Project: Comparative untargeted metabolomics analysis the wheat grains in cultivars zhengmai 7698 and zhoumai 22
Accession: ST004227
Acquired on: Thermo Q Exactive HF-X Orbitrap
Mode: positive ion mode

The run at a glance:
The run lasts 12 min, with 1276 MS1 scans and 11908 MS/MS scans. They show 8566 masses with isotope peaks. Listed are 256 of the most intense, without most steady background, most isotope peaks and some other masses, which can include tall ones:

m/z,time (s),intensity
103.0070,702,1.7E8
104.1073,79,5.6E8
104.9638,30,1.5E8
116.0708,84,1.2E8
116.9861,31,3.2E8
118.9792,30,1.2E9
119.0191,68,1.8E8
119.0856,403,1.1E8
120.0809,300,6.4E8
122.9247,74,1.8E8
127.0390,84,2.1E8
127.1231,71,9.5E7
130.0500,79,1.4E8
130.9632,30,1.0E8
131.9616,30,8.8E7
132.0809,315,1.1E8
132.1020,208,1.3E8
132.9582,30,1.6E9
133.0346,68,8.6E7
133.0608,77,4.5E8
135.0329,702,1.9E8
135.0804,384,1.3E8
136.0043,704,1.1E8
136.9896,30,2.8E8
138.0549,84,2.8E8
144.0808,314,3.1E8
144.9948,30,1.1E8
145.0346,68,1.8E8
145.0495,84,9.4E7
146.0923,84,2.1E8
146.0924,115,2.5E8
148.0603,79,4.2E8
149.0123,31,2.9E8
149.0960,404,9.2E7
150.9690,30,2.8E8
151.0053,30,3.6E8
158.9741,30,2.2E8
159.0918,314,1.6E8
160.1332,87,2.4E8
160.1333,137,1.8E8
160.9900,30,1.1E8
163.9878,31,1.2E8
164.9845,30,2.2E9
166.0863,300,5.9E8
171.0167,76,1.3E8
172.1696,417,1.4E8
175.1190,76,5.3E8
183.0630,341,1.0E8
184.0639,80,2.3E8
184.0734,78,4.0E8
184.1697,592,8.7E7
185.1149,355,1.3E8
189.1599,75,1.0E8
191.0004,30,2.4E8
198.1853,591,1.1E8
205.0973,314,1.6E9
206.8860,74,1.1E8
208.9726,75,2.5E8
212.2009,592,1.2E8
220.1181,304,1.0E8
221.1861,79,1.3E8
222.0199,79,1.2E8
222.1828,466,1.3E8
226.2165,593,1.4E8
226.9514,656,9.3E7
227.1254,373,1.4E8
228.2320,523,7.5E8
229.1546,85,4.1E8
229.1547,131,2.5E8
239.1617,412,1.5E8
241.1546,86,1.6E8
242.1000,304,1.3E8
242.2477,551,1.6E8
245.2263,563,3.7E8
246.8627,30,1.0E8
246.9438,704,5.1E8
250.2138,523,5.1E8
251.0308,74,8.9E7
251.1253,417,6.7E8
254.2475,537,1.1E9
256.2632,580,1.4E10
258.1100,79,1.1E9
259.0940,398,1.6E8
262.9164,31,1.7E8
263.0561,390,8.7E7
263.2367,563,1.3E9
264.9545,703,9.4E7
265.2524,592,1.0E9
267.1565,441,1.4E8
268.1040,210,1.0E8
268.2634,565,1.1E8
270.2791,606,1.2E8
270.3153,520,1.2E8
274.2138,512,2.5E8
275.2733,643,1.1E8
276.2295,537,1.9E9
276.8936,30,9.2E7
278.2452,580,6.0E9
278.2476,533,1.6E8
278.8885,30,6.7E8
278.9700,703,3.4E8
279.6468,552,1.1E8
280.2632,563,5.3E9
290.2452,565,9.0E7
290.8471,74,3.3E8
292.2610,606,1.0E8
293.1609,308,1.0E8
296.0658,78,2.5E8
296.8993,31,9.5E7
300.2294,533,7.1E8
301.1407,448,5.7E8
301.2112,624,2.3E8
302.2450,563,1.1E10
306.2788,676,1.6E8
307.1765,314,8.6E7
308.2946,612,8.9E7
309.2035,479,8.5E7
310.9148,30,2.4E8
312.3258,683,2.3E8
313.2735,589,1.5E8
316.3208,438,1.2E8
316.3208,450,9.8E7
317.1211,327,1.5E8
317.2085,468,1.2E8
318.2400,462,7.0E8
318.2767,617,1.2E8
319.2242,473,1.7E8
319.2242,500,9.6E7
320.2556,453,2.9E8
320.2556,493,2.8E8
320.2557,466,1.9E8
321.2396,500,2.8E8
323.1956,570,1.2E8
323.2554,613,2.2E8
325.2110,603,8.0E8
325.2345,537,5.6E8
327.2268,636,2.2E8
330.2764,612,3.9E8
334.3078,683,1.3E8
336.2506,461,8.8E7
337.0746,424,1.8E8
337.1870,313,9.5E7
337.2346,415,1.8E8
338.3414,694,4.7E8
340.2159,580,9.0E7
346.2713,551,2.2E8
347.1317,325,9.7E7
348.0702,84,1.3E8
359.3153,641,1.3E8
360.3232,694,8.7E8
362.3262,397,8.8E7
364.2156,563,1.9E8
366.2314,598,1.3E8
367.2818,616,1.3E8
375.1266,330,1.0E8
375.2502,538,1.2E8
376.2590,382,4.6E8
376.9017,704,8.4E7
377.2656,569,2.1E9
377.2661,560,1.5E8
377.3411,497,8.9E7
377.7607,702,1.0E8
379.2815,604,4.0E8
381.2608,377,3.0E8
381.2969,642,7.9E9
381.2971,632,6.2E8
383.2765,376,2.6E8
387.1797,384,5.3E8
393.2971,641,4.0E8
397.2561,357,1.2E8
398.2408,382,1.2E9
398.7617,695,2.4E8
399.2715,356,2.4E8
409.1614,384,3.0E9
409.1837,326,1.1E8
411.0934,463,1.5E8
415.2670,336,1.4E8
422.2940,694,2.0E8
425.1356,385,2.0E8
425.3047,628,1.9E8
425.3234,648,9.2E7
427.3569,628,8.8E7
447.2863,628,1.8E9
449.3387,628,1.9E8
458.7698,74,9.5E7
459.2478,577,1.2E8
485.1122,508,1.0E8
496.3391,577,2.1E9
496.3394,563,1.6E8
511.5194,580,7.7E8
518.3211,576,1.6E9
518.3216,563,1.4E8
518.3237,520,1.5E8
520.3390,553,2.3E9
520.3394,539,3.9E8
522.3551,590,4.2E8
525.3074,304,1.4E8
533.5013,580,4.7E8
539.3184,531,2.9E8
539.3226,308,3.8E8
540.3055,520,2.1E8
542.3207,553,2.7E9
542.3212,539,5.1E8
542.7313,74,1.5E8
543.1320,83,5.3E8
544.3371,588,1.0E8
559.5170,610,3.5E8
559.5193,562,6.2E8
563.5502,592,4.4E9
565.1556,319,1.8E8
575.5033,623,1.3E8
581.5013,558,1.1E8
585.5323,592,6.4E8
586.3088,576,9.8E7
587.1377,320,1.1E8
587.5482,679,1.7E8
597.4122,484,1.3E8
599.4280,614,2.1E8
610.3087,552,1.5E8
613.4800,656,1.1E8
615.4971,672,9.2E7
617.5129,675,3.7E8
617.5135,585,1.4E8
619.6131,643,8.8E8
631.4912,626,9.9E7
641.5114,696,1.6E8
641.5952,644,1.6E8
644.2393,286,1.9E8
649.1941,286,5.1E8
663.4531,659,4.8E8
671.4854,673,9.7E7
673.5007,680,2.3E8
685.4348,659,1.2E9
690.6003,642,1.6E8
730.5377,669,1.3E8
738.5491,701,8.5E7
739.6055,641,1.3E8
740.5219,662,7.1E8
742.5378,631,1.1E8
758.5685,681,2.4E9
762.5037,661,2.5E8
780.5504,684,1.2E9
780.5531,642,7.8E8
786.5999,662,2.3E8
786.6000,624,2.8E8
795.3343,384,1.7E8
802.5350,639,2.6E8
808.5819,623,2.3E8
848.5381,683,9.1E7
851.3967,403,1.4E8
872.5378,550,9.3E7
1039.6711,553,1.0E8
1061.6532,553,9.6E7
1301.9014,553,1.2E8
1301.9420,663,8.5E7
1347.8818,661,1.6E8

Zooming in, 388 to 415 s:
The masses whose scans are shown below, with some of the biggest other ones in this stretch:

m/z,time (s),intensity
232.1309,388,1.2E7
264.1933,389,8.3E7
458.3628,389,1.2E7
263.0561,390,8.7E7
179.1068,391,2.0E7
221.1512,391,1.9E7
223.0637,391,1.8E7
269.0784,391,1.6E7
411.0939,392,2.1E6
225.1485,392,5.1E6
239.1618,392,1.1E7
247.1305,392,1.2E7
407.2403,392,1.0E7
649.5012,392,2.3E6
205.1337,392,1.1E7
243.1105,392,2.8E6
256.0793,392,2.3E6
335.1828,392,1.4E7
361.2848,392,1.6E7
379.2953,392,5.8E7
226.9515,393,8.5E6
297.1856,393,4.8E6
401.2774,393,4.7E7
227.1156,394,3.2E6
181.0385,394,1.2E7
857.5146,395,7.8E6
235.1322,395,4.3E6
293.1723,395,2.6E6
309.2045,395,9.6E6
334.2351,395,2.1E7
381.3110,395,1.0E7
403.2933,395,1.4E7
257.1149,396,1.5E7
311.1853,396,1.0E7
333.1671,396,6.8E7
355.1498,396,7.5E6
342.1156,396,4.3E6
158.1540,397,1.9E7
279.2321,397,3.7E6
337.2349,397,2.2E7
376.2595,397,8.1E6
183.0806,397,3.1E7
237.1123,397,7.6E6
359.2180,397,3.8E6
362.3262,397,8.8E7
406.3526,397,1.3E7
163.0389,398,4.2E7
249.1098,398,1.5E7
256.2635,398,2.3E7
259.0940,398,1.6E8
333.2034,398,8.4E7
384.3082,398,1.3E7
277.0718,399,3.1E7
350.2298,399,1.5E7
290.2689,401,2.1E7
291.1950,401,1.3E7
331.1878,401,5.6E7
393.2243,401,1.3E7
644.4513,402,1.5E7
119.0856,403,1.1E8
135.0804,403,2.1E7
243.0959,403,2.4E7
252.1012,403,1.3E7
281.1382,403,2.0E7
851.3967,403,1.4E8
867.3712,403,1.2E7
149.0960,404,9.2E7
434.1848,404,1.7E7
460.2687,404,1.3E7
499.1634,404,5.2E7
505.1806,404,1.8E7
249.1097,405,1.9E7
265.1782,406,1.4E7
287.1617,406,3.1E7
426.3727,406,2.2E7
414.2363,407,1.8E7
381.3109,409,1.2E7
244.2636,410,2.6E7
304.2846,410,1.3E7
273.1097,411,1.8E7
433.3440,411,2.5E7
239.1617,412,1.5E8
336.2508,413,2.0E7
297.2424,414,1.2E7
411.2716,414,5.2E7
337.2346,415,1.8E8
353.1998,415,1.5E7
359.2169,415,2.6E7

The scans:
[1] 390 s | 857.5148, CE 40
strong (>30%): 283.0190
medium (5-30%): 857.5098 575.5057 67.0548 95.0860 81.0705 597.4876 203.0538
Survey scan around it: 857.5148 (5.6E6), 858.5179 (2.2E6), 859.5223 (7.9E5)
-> Ion C43H79NaO13P+, likely [M+Na]+ of C43H79O13P; structure open.
Peak assignments: m/z 67.0548 C5H7+; m/z 81.0705 C6H9+; m/z 95.0860 C7H11+; m/z 203.0538 C6H12NaO6+; m/z 283.0190 C6H13NaO9P+; m/z 575.5057 C37H67O4+; m/z 857.5098 C43H79NaO13P+ (precursor)

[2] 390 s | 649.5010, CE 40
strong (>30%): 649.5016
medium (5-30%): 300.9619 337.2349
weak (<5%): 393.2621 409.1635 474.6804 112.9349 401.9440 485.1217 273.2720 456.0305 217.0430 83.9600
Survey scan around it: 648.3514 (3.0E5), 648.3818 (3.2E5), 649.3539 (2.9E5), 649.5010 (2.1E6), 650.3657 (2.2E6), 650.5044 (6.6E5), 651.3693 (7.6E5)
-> Composition C37H70NaO7+; not identified further. This scan alone may not settle the call.

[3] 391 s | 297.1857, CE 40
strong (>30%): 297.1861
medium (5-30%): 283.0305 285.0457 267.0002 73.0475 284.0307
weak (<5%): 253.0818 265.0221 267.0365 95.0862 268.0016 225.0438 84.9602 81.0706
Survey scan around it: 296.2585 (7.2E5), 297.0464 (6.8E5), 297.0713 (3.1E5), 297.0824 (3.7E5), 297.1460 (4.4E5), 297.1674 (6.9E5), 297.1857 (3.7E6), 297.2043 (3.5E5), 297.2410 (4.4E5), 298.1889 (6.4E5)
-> Tentative composition C20H25O2+. This spectrum alone may not be enough to confirm it.

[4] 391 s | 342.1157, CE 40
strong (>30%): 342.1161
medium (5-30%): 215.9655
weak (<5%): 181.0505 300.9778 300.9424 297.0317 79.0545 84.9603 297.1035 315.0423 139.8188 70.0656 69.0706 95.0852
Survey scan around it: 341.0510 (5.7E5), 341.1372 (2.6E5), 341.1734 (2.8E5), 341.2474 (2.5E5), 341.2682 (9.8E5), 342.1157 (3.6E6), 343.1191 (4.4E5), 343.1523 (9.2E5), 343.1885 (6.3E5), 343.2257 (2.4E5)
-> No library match. No confident formula. By mass alone: 95.0852 C7H11+, 79.0545 C6H7+, 70.0656 C4H8N+, 69.0706 C5H9+.

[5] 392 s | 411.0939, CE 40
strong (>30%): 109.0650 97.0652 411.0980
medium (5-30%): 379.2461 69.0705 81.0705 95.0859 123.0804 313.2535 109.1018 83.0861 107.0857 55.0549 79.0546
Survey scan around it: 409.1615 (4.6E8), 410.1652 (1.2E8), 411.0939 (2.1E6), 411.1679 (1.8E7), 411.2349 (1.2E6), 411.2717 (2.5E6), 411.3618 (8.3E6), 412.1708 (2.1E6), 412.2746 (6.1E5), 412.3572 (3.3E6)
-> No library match. Ranked ion formulas (unconfirmed): C18H19O11+, score 0.26. By mass alone: 109.1018 C8H13+, 109.0650 C7H9O+, 107.0857 C8H11+, 97.0652 C6H9O+, 95.0859 C7H11+, 83.0861 C6H11+, 81.0705 C6H9+, 79.0546 C6H7+, 69.0705 C5H9+, 55.0549 C4H7+. The spectrum may be mixed.

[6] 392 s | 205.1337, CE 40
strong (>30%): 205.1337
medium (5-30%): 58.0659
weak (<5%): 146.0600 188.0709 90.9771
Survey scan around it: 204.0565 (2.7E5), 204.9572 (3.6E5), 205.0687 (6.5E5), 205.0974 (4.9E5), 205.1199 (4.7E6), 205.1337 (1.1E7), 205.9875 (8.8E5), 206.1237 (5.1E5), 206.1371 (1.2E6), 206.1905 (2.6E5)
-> Ion C12H17N2O+, likely [M+H]+ of C12H16N2O; structure open.
Peak assignments: m/z 58.0659 C3H8N+; m/z 146.0600 C9H8NO+; m/z 205.1337 C12H17N2O+ (precursor)
Chance of each structure for C12H16N2O [M+H]+: N-Methylcytisine, CN1CC2CC(C1)c1cccc(=O)n1C2 (49%); something else (51%)

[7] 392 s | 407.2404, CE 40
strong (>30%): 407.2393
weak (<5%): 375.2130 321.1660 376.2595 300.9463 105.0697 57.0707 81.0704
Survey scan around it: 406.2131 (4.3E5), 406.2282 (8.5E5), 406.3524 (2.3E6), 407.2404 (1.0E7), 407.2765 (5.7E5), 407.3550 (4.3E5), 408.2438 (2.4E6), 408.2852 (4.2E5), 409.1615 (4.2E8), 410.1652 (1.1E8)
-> Tentative composition C21H36NaO6+.

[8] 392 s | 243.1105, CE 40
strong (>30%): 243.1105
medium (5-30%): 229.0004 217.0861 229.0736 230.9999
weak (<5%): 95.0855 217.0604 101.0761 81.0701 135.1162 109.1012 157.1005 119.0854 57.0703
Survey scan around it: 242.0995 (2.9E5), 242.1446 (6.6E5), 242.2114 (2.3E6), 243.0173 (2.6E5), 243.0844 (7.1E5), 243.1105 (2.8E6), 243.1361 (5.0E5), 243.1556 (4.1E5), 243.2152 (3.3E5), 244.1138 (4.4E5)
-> Composition C12H16N2NaO2+; not identified further. This ion alone may not settle the call. The spectrum may be mixed.

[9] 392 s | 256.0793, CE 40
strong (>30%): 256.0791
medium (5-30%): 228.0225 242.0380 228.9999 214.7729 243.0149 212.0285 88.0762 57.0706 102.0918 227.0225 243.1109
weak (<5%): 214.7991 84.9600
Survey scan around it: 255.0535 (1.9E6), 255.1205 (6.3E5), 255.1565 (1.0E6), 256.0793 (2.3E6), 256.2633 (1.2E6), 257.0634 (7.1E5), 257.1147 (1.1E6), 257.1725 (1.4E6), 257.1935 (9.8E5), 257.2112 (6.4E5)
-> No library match. No confident formula. By mass alone: 102.0918 C5H12NO+, 88.0762 C4H10NO+, 57.0706 C4H9+.

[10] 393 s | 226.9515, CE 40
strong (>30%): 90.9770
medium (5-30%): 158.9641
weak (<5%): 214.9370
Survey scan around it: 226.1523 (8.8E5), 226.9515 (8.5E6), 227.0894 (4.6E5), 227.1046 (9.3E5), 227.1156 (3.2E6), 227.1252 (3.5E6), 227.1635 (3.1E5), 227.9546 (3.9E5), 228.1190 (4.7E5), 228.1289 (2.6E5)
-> Reads as salt cluster ion. The spectrum may be mixed.

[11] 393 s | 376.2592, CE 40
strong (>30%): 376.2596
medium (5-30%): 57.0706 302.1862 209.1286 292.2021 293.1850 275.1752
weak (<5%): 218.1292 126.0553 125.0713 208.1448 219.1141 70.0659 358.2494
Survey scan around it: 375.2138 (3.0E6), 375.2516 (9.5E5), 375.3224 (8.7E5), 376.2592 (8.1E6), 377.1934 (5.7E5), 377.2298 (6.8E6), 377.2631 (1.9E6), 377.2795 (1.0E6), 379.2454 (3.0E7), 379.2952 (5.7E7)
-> Composition C21H34N3O3+; not identified further.
Peak assignments: m/z 57.0706 C4H9+; m/z 70.0659 C4H8N+; m/z 125.0713 C6H9N2O+; m/z 126.0553 C6H8NO2+; m/z 208.1448 C11H18N3O+; m/z 209.1286 C11H17N2O2+; m/z 218.1292 C12H16N3O+; m/z 219.1141 C12H15N2O2+; m/z 275.1752 C16H23N2O2+; m/z 292.2021 C16H26N3O2+; m/z 302.1862 C17H24N3O2+; m/z 358.2494 C21H32N3O2+; m/z 376.2596 C21H34N3O3+ (precursor)

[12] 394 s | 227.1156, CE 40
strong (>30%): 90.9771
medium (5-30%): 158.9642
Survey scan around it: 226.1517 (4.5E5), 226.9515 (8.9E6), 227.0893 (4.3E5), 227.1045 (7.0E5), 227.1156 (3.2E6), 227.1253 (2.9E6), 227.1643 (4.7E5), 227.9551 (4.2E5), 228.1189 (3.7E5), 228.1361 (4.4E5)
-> Composition C12H16N2NaO+; not identified further. This ion alone may not settle the call. Much of the strong signal is not assigned to this ion. The spectrum may be mixed.

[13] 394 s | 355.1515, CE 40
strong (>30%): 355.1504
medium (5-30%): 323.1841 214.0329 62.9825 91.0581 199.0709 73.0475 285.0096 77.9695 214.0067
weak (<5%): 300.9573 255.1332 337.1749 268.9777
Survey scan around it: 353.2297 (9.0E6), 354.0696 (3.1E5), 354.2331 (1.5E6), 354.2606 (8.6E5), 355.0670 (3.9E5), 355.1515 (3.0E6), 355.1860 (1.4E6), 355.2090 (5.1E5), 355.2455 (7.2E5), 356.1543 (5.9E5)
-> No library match. No confident formula. The spectrum may be mixed.

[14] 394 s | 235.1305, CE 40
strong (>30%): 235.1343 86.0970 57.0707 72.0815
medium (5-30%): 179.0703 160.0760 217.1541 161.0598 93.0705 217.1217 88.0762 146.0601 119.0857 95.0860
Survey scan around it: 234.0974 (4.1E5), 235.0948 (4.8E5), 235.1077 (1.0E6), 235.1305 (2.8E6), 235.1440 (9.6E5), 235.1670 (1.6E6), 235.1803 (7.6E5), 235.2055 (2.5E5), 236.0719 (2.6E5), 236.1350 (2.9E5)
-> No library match. No confident formula. By mass alone: 95.0860 C7H11+, 93.0705 C7H9+, 88.0762 C4H10NO+, 86.0970 C5H12N+, 72.0815 C4H10N+, 57.0707 C4H9+. The spectrum may be mixed.

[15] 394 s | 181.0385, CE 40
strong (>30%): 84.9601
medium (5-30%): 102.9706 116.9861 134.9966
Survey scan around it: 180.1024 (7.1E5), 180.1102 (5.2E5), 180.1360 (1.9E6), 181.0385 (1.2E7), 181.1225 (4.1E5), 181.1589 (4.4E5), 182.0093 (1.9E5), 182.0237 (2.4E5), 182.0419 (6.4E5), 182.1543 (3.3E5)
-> Reads as inorganic or metal-containing ion.

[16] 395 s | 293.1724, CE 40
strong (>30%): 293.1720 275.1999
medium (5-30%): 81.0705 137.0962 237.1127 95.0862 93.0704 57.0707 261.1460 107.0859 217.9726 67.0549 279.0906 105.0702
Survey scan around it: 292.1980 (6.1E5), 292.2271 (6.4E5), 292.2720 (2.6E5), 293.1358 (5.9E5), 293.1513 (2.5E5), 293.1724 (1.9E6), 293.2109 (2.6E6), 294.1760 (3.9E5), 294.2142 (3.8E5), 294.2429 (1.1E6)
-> Tentative composition C15H26NaO4+. This ion alone may not settle the call. The spectrum may be mixed.
Peak assignments: m/z 57.0707 C4H9+; m/z 67.0549 C5H7+; m/z 81.0705 C6H9+; m/z 93.0704 C7H9+; m/z 95.0862 C7H11+; m/z 105.0702 C8H9+; m/z 107.0859 C8H11+; m/z 137.0962 C9H13O+; m/z 261.1460 C14H22NaO3+; m/z 293.1720 C15H26NaO4+ (precursor)

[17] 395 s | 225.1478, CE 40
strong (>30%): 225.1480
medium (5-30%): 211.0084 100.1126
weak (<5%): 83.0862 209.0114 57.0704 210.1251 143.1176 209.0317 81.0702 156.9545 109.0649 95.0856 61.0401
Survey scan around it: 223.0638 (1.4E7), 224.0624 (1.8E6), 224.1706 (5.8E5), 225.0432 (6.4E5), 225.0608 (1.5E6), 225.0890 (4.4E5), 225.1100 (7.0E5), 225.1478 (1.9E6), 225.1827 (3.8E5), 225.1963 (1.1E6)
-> Tentative composition C13H21O3+. This ion alone may not settle the call. The spectrum may be mixed.

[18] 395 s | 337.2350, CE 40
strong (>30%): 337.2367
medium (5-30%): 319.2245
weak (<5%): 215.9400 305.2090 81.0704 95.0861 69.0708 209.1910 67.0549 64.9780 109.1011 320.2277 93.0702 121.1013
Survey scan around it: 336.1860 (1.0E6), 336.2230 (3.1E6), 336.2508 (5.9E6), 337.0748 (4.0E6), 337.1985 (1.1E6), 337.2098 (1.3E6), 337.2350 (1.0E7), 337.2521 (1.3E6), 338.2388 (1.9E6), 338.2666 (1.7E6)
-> Ion C18H34NaO4+, likely [M+Na]+ of C18H34O4; structure open.
Peak assignments: m/z 67.0549 C5H7+; m/z 69.0708 C5H9+; m/z 81.0704 C6H9+; m/z 93.0702 C7H9+; m/z 95.0861 C7H11+; m/z 109.1011 C8H13+; m/z 121.1013 C9H13+; m/z 209.1910 C14H25O+; m/z 305.2090 C17H30NaO3+; m/z 319.2245 C18H32NaO3+; m/z 337.2367 C18H34NaO4+ (precursor)

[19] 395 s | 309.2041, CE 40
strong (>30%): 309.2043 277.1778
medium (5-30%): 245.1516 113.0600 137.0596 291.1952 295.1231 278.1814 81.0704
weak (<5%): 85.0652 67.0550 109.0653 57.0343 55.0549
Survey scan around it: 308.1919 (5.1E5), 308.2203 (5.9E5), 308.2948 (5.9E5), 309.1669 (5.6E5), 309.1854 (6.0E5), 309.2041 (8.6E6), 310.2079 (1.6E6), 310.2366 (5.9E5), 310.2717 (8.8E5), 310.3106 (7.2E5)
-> Tentative composition C16H30NaO4+. This spectrum alone may not be enough to confirm it.
Peak assignments: m/z 55.0549 C4H7+; m/z 57.0343 C3H5O+; m/z 67.0550 C5H7+; m/z 81.0704 C6H9+; m/z 85.0652 C5H9O+; m/z 109.0653 C7H9O+; m/z 113.0600 C6H9O2+; m/z 137.0596 C8H9O2+; m/z 277.1778 C15H26NaO3+; m/z 291.1952 C16H28NaO3+; m/z 309.2043 C16H30NaO4+ (precursor)

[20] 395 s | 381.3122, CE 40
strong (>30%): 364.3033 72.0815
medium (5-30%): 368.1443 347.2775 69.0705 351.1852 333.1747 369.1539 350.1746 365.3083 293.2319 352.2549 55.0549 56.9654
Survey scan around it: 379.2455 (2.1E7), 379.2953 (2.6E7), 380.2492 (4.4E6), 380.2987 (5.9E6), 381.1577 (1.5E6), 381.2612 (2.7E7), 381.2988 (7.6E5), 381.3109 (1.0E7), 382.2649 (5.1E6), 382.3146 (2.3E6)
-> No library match. No confident formula. By mass alone: 72.0815 C4H10N+, 69.0705 C5H9+, 55.0549 C4H7+. The spectrum may be mixed.

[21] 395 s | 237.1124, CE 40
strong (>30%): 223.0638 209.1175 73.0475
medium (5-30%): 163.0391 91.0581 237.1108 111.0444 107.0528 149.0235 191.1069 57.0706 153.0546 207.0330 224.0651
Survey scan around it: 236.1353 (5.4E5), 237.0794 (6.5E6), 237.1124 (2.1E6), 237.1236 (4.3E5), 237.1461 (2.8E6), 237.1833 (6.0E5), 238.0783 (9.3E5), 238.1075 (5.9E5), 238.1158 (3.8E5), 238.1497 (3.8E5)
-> Ion C13H17O4+, likely [M+H]+ of C13H16O4; structure open. The spectrum may be mixed.

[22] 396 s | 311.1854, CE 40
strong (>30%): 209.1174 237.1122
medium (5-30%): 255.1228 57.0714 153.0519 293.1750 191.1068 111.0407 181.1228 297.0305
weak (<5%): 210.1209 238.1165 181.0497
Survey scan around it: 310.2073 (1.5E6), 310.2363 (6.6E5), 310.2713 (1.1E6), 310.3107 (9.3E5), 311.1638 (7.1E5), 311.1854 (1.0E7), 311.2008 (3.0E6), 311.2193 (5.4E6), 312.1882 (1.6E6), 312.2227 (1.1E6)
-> Ion C17H27O5+, likely [M+H]+ of C17H26O5; structure open. The spectrum may be mixed.
Peak assignments: m/z 181.0497 C9H9O4+; m/z 181.1228 C11H17O2+; m/z 191.1068 C12H15O2+; m/z 209.1174 C12H17O3+; m/z 237.1122 C13H17O4+; m/z 255.1228 C13H19O5+; m/z 293.1750 C17H25O4+

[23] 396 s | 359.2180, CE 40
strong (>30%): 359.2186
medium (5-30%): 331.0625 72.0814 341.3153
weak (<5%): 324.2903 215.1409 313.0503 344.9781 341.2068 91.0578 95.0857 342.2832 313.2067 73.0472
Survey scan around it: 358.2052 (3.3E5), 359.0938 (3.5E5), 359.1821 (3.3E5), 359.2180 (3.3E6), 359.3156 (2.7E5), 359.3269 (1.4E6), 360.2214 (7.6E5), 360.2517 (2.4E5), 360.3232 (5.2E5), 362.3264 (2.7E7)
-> Appears at about the same time as scan 18, and the two masses fit one molecule, C18H34O4, as [M+Na]+ there and [M+2Na-H]+ here. From this scan alone: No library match. No confident formula. By mass alone: 95.0857 C7H11+, 72.0814 C4H10N+.

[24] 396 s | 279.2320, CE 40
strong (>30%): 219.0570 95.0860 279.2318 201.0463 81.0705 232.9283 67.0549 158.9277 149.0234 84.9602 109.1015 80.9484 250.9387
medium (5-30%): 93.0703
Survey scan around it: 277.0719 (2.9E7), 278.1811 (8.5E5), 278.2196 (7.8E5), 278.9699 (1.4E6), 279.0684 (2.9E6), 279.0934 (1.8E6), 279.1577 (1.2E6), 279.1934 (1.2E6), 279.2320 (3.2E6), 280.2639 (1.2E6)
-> Composition C18H31O2+; not identified further. The spectrum may be mixed.

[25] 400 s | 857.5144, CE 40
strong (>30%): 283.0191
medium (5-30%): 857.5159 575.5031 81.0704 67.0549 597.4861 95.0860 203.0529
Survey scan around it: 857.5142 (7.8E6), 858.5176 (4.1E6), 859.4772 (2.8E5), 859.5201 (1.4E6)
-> Ion C43H79NaO13P+, likely [M+Na]+ of C43H79O13P; structure open.
Peak assignments: m/z 67.0549 C5H7+; m/z 81.0704 C6H9+; m/z 95.0860 C7H11+; m/z 203.0529 C6H12NaO6+; m/z 283.0191 C6H13NaO9P+; m/z 857.5159 C43H79NaO13P+ (precursor)

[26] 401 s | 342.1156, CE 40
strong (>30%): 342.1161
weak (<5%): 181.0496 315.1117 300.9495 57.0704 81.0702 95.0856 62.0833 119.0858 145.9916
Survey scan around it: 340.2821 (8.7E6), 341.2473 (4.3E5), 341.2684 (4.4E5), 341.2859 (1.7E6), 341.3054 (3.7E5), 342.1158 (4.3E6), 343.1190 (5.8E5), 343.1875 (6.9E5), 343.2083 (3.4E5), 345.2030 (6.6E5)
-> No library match. No confident formula. By mass alone: 119.0858 C9H11+, 95.0856 C7H11+, 81.0702 C6H9+, 57.0704 C4H9+.

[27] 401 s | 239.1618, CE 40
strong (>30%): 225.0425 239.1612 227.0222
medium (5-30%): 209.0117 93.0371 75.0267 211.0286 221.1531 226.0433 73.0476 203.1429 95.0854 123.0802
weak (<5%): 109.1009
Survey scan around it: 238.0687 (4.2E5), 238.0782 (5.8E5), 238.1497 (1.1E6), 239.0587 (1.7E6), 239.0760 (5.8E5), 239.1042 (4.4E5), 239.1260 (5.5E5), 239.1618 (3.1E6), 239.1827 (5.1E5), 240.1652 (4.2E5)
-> Reads as siloxane background ion. The spectrum may be mixed.

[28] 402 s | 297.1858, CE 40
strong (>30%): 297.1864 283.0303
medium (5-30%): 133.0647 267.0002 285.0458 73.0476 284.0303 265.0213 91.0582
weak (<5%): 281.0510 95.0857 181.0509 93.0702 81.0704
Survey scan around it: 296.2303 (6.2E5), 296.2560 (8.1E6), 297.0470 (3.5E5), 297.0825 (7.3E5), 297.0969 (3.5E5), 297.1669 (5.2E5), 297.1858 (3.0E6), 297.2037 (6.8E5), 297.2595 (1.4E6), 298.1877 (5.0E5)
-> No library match. No confident formula. By mass alone: 95.0857 C7H11+, 93.0702 C7H9+, 81.0704 C6H9+. The spectrum may be mixed.

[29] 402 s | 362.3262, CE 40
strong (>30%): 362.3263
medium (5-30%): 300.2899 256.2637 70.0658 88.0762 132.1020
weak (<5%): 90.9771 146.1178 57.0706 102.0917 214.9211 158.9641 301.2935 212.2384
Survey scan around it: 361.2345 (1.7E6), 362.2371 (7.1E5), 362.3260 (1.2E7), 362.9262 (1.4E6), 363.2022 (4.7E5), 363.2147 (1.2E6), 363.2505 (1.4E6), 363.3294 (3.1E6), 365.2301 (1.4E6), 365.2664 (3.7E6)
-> Tentatively CCCCCCCCCCCCN(CCOCCO)CCOCCO or a related isomer (C20H43NO4, [M+H]+).
Peak assignments: m/z 57.0706 C4H9+; m/z 70.0658 C4H8N+; m/z 88.0762 C4H10NO+; m/z 102.0917 C5H12NO+; m/z 132.1020 C6H14NO2+; m/z 146.1178 C7H16NO2+; m/z 212.2384 C14H30N+; m/z 256.2637 C16H34NO+; m/z 300.2899 C18H38NO2+; m/z 362.3263 C20H44NO4+ (precursor)

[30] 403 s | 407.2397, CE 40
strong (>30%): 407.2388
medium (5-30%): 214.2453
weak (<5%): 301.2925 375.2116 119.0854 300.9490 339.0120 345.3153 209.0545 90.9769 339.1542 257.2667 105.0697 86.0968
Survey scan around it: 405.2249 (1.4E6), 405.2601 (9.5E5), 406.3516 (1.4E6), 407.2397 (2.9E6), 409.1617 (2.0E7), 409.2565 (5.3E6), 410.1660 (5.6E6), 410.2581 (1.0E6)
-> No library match. No confident formula. By mass alone: 119.0854 C9H11+, 105.0697 C8H9+, 86.0968 C5H12N+.

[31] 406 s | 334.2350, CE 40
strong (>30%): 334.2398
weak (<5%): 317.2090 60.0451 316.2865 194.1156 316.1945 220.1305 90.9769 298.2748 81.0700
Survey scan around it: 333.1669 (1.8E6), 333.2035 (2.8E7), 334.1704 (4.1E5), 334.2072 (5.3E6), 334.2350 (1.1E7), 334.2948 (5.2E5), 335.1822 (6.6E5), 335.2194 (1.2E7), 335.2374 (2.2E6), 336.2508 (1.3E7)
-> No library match. No confident formula. Mass differences fit NH3 to 317.2090. By mass alone: 81.0700 C6H9+, 60.0451 C2H6NO+.

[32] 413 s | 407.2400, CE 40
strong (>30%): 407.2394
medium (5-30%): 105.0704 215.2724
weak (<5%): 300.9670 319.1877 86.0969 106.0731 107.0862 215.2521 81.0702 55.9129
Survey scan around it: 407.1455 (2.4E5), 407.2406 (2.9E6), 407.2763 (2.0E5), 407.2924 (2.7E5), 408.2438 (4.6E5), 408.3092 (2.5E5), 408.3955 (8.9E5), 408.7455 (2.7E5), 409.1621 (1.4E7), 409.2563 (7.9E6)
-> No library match. No confident formula. By mass alone: 107.0862 C8H11+, 105.0704 C8H9+, 86.0969 C5H12N+, 81.0702 C6H9+.

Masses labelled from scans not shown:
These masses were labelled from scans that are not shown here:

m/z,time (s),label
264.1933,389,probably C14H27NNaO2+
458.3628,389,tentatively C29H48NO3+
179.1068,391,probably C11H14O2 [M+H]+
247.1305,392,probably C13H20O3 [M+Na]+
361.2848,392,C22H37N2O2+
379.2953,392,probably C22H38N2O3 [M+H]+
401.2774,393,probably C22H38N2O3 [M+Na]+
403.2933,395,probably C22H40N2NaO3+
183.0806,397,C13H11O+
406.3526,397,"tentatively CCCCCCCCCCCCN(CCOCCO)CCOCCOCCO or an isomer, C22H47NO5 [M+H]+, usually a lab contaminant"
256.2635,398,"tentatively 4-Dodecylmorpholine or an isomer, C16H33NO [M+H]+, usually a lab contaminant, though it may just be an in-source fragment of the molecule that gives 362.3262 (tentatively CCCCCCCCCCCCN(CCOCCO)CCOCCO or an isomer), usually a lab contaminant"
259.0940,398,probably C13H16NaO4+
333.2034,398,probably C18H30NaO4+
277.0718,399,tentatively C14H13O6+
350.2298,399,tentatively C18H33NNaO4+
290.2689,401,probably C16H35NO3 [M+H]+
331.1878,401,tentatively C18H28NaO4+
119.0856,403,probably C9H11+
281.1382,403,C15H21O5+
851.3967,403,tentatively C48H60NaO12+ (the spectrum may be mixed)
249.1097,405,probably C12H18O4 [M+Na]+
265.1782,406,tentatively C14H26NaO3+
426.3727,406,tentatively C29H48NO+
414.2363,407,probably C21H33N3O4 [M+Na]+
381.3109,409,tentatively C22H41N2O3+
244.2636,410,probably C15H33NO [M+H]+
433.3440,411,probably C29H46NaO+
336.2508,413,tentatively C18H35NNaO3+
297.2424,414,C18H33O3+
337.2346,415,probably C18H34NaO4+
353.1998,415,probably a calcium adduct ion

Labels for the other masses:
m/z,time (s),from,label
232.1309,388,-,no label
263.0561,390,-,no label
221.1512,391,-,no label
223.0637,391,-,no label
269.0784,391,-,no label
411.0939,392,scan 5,no label
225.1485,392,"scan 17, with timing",probably [M+H]+ of the molecule that gives 247.1305 (C13H20O3)
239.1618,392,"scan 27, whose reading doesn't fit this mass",no label
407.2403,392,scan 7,tentatively C21H36NaO6+
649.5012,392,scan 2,probably C37H70NaO7+
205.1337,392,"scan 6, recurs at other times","probably C12H16N2O [M+H]+ (perhaps background, or a peak's tail)"
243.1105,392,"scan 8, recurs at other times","probably C12H16N2NaO2+ (the spectrum may be mixed) (perhaps background, or a peak's tail)"
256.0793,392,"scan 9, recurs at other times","no label (perhaps background, or a peak's tail)"
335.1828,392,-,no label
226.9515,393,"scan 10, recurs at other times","probably a salt cluster ion (perhaps background, or a peak's tail)"
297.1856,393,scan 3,tentatively C20H25O2+
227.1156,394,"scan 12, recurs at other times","probably C12H16N2NaO+ (the spectrum may be mixed) (perhaps background, or a peak's tail)"
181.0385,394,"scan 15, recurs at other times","probably an inorganic or metal-containing ion (perhaps background, or a peak's tail)"
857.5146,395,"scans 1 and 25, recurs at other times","probably C43H79O13P [M+Na]+ (perhaps background, or a peak's tail)"
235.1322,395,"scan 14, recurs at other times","no label (perhaps background, or a peak's tail)"
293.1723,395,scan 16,tentatively C15H26NaO4+ (the spectrum may be mixed)
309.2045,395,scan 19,tentatively C16H30NaO4+
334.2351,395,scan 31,no label
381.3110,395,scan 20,no label
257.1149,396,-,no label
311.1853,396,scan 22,probably C17H26O5 [M+H]+ (the spectrum may be mixed)
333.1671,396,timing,probably [M+Na]+ of the molecule that gives 311.1853 (C17H26O5)
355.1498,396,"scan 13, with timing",probably [M+2Na-H]+ of the molecule that gives 311.1853 (C17H26O5)
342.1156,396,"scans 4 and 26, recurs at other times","no label (perhaps background, or a peak's tail)"
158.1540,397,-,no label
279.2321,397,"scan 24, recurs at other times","probably C18H31O2+ (the spectrum may be mixed) (perhaps background, or a peak's tail)"
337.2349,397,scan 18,probably C18H34O4 [M+Na]+
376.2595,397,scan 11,C21H34N3O3+
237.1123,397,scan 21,probably C13H16O4 [M+H]+ (the spectrum may be mixed)
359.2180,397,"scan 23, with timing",probably [M+2Na-H]+ of the molecule that gives 337.2349 (C18H34O4)
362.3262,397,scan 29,"tentatively CCCCCCCCCCCCN(CCOCCO)CCOCCO or an isomer, C20H43NO4 [M+H]+, usually a lab contaminant"
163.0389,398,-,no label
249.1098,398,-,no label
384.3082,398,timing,"probably [M+Na]+ of the molecule that gives 362.3262 (tentatively CCCCCCCCCCCCN(CCOCCO)CCOCCO or an isomer), usually a lab contaminant"
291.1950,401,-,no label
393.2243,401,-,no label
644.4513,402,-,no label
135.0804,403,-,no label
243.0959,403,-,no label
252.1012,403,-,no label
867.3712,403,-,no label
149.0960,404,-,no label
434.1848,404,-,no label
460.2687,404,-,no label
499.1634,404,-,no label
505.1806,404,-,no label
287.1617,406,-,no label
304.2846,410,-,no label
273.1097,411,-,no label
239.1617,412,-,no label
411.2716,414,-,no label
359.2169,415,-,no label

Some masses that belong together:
- At 392 s, 2 masses probably come from one molecule, C13H20O3: 247.1305 [M+Na]+ and 225.1485 [M+H]+.
- At 396 s, 3 masses probably come from one molecule, C17H26O5: 311.1853 [M+H]+, 333.1671 [M+Na]+ and 355.1498 [M+2Na-H]+.
- At 397 s, 2 masses probably come from one molecule, C18H34O4: 337.2349 [M+Na]+ and 359.2180 [M+2Na-H]+.
- At 397 s, 2 masses probably come from one molecule, tentatively CCCCCCCCCCCCN(CCOCCO)CCOCCO or an isomer (C20H43NO4), usually a lab contaminant: 362.3262 [M+H]+ and 384.3082 [M+Na]+.